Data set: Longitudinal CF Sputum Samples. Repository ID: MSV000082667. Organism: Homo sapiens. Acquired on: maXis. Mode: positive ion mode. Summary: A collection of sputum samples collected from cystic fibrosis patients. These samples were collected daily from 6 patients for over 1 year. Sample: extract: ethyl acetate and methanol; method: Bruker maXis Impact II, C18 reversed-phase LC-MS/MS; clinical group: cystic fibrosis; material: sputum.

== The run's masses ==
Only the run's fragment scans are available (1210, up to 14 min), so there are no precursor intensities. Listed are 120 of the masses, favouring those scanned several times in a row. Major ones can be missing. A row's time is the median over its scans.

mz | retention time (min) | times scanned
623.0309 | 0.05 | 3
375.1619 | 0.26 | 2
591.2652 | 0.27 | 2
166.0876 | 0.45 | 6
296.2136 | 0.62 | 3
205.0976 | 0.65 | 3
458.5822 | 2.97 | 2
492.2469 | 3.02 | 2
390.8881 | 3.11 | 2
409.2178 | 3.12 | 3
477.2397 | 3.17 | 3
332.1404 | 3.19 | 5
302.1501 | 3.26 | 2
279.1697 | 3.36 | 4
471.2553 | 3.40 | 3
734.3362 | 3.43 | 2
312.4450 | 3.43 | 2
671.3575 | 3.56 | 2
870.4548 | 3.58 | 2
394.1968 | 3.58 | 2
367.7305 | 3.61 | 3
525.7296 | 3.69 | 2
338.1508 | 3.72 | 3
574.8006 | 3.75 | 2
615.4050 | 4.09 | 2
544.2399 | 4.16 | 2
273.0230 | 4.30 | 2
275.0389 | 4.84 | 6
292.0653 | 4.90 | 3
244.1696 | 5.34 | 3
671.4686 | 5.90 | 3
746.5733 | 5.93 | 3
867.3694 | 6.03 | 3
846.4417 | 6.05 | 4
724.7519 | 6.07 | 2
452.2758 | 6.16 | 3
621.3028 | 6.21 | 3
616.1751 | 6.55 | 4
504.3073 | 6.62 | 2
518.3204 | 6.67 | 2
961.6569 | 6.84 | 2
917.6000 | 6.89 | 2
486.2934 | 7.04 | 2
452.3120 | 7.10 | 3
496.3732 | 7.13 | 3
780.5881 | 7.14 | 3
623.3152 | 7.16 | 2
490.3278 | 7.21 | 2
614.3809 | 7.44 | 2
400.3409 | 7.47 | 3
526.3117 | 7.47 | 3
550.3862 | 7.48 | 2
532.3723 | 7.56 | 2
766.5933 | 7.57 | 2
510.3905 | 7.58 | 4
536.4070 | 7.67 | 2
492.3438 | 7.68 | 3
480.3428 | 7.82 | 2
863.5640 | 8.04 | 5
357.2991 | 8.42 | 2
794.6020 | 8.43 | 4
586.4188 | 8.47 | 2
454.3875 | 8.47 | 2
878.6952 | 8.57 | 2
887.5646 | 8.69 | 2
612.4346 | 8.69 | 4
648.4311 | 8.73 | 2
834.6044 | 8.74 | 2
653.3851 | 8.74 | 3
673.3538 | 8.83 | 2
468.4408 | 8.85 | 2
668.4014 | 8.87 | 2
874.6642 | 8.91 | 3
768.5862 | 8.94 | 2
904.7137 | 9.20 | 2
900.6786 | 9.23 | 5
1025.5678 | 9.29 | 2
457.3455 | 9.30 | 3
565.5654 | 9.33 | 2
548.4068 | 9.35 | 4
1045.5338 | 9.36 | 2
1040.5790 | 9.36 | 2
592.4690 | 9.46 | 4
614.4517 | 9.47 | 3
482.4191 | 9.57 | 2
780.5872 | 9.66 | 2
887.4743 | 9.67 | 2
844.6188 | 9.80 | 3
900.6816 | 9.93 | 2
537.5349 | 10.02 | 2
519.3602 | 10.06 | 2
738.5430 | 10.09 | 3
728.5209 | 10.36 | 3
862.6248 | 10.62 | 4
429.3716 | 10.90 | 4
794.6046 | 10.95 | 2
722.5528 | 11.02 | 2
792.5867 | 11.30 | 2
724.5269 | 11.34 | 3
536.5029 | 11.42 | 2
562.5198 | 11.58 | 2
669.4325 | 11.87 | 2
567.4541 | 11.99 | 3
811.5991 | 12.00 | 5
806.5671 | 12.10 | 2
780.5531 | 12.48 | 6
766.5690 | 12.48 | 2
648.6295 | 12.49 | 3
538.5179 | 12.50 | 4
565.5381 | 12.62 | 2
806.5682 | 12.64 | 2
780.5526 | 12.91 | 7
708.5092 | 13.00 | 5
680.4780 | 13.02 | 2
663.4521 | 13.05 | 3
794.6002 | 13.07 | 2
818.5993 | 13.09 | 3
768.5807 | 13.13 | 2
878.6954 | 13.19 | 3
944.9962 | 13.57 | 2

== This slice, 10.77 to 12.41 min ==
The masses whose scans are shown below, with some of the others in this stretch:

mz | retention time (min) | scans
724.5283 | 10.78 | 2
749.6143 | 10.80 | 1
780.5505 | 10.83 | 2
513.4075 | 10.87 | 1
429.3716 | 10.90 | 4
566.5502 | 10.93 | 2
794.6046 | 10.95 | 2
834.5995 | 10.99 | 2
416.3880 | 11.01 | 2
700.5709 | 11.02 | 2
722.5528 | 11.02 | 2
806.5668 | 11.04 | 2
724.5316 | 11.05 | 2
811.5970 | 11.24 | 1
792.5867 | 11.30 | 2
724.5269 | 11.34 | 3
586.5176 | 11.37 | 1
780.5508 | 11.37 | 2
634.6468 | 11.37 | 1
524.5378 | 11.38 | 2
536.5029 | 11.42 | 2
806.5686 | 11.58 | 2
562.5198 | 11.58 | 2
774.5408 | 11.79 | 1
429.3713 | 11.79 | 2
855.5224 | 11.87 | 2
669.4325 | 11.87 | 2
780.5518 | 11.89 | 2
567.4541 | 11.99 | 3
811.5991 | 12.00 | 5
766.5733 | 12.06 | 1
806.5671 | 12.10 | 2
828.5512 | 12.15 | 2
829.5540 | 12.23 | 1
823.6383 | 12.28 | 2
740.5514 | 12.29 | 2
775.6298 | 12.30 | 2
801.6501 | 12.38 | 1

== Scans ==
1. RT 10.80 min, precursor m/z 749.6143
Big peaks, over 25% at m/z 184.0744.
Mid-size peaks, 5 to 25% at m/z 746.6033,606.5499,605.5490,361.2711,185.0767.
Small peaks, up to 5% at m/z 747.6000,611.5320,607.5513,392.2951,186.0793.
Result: Best ion formula, uncertain: C41H86N2O7P+. This ion alone may not settle the call.

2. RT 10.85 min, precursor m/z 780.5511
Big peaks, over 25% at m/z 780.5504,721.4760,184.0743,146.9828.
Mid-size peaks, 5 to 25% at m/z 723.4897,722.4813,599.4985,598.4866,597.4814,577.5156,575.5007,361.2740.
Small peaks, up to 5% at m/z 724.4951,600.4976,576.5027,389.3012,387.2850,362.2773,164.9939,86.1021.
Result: Best ion formula, uncertain: C42H80NNaO8P+. Class: Glycerophospholipids.
Assigned peaks:
  146.9828: C2H5NaO4P+
  721.4760: C39H71NaO8P+ (C3H9N lost)
  723.4897: C39H73NaO8P+ (C3H7N lost)
  780.5504: precursor

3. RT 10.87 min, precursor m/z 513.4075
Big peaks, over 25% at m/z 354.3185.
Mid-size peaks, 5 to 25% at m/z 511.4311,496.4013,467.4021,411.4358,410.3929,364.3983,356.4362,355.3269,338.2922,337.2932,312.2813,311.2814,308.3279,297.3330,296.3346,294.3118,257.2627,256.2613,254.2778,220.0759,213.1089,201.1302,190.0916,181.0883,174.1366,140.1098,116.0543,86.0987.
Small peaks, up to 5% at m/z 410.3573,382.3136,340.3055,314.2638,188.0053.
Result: Ranked ion formulas (unconfirmed): C29H57N2O3S+ 0.11.

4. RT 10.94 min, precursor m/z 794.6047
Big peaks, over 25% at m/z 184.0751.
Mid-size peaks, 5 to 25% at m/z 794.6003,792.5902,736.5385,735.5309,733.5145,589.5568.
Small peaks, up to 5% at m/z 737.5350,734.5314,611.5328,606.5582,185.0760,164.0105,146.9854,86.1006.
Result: A weak lead: PC O-38:5, C46H84NO7P, [M+H]+. This scan alone may not settle the call.
Assigned peaks:
  589.5568: C39H73O3+
  735.5309: C43H76O7P+ (C3H9N lost)
  794.6003: precursor

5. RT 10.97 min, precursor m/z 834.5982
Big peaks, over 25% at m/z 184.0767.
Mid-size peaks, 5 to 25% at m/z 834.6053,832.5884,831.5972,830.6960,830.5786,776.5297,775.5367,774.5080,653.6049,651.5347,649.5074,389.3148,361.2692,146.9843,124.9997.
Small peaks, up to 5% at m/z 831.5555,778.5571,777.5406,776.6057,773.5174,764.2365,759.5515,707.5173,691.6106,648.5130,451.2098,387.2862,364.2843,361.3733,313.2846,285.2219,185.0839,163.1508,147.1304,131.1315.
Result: Ion C48H85NO8P+, likely [M+H]+ of C48H84NO8P; structure open.
Assigned peaks:
  124.9997: C2H6O4P+
  146.9843: C4H4O4P+
  285.2219: C20H29O+
  834.6053: precursor

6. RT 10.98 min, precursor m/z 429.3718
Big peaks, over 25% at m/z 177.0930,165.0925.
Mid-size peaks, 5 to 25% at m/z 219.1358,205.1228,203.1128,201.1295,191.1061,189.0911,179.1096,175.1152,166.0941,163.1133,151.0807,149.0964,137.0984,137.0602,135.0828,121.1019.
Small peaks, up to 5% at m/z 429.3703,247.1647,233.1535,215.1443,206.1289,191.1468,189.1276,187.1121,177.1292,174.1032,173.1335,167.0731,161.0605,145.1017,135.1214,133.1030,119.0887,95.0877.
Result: Composition C29H49O2+; not identified further. This scan alone may not settle the call.
Assigned peaks:
  121.1019: C9H13+
  137.0602: C8H9O2+
  145.1017: C11H13+
  149.0964: C10H13O+
  165.0925: C10H13O2+
  173.1335: C13H17+
  189.0911: C12H13O2+
  191.1061: C12H15O2+
  205.1228: C13H17O2+
  233.1535: C15H21O2+
  429.3703: precursor

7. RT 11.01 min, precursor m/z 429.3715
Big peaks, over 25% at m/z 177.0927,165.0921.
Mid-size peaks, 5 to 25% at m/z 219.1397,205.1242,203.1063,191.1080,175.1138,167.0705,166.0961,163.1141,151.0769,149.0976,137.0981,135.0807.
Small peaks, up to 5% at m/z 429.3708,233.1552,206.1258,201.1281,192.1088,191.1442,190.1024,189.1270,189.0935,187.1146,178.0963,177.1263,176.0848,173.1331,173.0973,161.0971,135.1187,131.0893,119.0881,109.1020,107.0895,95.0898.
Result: Composition C29H49O2+; not identified further. This scan alone may not settle the call.
Assigned peaks:
  135.0807: C9H11O+
  149.0976: C10H13O+
  165.0921: C10H13O2+
  177.1263: C12H17O+
  191.1080: C12H15O2+
  203.1063: C13H15O2+
  205.1242: C13H17O2+
  219.1397: C14H19O2+
  429.3708: precursor

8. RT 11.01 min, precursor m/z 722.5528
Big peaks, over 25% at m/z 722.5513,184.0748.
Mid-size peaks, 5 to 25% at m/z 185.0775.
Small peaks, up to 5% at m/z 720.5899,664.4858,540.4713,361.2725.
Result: Ranked ion formulas (unconfirmed): C40H77NNaO8+ 0.11.

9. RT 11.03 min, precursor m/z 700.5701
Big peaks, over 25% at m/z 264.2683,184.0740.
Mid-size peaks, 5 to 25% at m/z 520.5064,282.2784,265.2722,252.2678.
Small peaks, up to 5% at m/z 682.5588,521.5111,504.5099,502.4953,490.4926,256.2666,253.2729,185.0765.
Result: [M+H]+ of HexCer 18:1;O2/16:0, C40H77NO8 (rule-based lipid annotation).
Assigned peaks:
  252.2678: C17H34N+
  264.2683: C18H34N+
  282.2784: C18H36NO+
  502.4953: C34H64NO+
  520.5064: C34H66NO2+

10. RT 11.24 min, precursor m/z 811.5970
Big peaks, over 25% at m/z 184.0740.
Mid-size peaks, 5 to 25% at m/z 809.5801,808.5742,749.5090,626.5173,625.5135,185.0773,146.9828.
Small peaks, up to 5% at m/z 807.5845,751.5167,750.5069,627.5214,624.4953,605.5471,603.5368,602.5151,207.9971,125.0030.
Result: A weak lead: PC 38:4, C46H84NO8P, [M+H]+. What was isolated is the M+1 isotope of that ion.

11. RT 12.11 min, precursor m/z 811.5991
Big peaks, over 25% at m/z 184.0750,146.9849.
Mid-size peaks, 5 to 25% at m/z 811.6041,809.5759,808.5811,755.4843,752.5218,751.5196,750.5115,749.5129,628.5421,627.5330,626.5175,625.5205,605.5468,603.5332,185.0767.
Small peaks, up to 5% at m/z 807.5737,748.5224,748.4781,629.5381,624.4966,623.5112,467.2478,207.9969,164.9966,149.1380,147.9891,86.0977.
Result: A weak lead: PC 38:4, C46H84NO8P, [M+H]+. What was isolated is the M+1 isotope of that ion.

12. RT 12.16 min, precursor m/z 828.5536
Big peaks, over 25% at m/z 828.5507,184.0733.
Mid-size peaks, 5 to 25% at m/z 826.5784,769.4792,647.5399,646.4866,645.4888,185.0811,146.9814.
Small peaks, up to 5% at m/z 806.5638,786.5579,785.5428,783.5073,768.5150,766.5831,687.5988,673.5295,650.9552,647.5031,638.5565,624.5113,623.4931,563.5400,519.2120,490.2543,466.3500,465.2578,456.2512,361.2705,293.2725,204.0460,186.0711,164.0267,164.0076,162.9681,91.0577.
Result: Best ion formula, uncertain: C48H79NO8P+. Class: Glycerophospholipids.
Assigned peaks:
  185.0811: C9H13O4+
  490.2543: C23H41NO8P+
  769.4792: C45H70O8P+ (C3H9N lost)
  785.5428: C47H78O7P+ (HNCO lost)
  828.5507: precursor

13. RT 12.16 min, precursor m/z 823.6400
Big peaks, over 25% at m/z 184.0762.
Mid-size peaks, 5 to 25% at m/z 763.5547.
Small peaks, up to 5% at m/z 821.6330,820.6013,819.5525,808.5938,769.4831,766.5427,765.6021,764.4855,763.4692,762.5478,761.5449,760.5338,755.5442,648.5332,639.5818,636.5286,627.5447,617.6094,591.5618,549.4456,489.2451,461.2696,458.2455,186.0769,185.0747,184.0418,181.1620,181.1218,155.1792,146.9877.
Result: A weak lead: PC O-40:5, C48H88NO7P, [M+H]+. What was isolated is the M+1 isotope of that ion.

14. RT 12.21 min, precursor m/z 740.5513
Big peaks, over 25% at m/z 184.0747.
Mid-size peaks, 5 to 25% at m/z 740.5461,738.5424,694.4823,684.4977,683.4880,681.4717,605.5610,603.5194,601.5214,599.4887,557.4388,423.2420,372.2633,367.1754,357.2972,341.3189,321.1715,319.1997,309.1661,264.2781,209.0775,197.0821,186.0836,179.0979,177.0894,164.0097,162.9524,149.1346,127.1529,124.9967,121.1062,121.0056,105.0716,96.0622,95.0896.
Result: A weak lead: PC O-34:4, C42H78NO7P, [M+H]+. This scan alone may not settle the call.
Assigned peaks:
  121.0056: C3H6O3P+
  164.0097: C4H7NO4P+
  197.0821: C10H13O4+
  309.1661: C24H21+
  341.3189: C25H41+
  601.5214: C39H69O4+
  684.4977: C38H71NO7P+ (C4H8 lost)

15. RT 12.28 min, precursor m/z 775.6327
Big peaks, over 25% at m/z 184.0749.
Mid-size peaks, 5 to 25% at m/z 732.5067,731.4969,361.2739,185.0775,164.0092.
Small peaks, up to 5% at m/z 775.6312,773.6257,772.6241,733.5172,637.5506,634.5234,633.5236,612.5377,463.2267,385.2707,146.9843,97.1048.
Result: A weak lead: PC O-36:1, C44H88NO7P, [M+H]+. What was isolated is the M+1 isotope of that ion.

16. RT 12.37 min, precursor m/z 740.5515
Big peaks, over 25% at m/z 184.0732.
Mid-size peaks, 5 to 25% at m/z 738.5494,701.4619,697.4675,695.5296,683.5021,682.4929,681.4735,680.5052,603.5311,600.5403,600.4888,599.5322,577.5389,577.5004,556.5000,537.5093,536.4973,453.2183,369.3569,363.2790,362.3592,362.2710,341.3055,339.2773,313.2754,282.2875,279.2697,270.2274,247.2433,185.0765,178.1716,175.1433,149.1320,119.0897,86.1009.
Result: Best ion formula, uncertain: C40H80NNaO7P+. This scan alone may not settle the call.
Assigned peaks:
  149.1320: C11H17+
  247.2433: C18H31+
  279.2697: C19H35O+
  313.2754: C19H37O3+
  341.3055: C21H41O3+
  362.2710: C22H36NO3+
  600.5403: C39H70NO3+
  680.5052: C37H72NNaO6P+ (C3H8O lost)
  683.5021: C37H73NaO7P+ (C3H7N lost)

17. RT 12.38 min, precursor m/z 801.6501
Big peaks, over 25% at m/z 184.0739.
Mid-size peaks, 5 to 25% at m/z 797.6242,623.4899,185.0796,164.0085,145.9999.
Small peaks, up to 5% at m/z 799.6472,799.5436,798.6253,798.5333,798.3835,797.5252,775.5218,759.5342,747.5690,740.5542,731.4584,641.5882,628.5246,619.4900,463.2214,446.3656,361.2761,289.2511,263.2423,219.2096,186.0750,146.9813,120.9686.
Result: Best ion formula, uncertain: C45H90N2O7P+.
Assigned peaks:
  145.9999: C4H5NO3P+

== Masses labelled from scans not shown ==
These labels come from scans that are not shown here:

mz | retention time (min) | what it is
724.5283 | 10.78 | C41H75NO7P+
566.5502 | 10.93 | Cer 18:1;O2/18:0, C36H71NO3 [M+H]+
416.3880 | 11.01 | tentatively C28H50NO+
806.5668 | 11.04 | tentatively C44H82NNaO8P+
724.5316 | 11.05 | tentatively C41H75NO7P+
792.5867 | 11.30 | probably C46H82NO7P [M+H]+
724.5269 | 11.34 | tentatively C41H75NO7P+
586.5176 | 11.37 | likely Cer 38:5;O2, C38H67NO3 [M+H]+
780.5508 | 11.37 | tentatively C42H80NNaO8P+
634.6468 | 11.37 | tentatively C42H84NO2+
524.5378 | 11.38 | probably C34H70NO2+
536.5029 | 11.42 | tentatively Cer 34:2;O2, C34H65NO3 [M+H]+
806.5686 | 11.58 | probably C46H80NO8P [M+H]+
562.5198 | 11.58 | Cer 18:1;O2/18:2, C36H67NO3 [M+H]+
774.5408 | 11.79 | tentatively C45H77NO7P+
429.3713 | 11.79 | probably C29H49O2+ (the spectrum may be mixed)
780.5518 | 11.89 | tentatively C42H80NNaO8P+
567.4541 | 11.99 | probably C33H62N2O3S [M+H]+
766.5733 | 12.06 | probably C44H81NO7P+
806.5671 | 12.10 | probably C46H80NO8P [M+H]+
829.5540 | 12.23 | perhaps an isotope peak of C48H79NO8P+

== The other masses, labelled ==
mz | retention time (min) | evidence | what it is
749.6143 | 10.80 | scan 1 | tentatively C41H86N2O7P+
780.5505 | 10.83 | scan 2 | tentatively C42H80NNaO8P+
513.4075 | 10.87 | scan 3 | unknown
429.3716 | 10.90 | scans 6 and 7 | probably C29H49O2+
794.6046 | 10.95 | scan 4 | tentatively PC O-38:5, C46H84NO7P [M+H]+
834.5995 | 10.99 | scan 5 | probably C48H84NO8P [M+H]+
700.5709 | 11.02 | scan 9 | HexCer 18:1;O2/16:0, C40H77NO8 [M+H]+
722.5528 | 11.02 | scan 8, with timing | probably [M+Na]+ of the molecule that gives 700.5709 (HexCer 18:1;O2/16:0)
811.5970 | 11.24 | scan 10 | perhaps an isotope peak of C46H85NO8P+
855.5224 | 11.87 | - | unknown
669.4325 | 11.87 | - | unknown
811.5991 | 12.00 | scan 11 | perhaps an isotope peak of C46H85NO8P+
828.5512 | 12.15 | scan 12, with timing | tentatively C48H79NO8P+, though it may just be [M+Na]+ of the molecule that gives 806.5671 (C46H80NO8P)
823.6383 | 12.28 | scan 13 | perhaps an isotope peak of C48H89NO7P+
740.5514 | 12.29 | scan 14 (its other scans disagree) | tentatively PC O-34:4, C42H78NO7P [M+H]+
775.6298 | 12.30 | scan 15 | perhaps an isotope peak of C44H89NO7P+
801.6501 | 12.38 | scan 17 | tentatively C45H90N2O7P+

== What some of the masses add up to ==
- At 11.02 min, 2 masses probably come from one molecule, HexCer 18:1;O2/16:0 (C40H77NO8): 700.5709 [M+H]+ and 722.5528 [M+Na]+.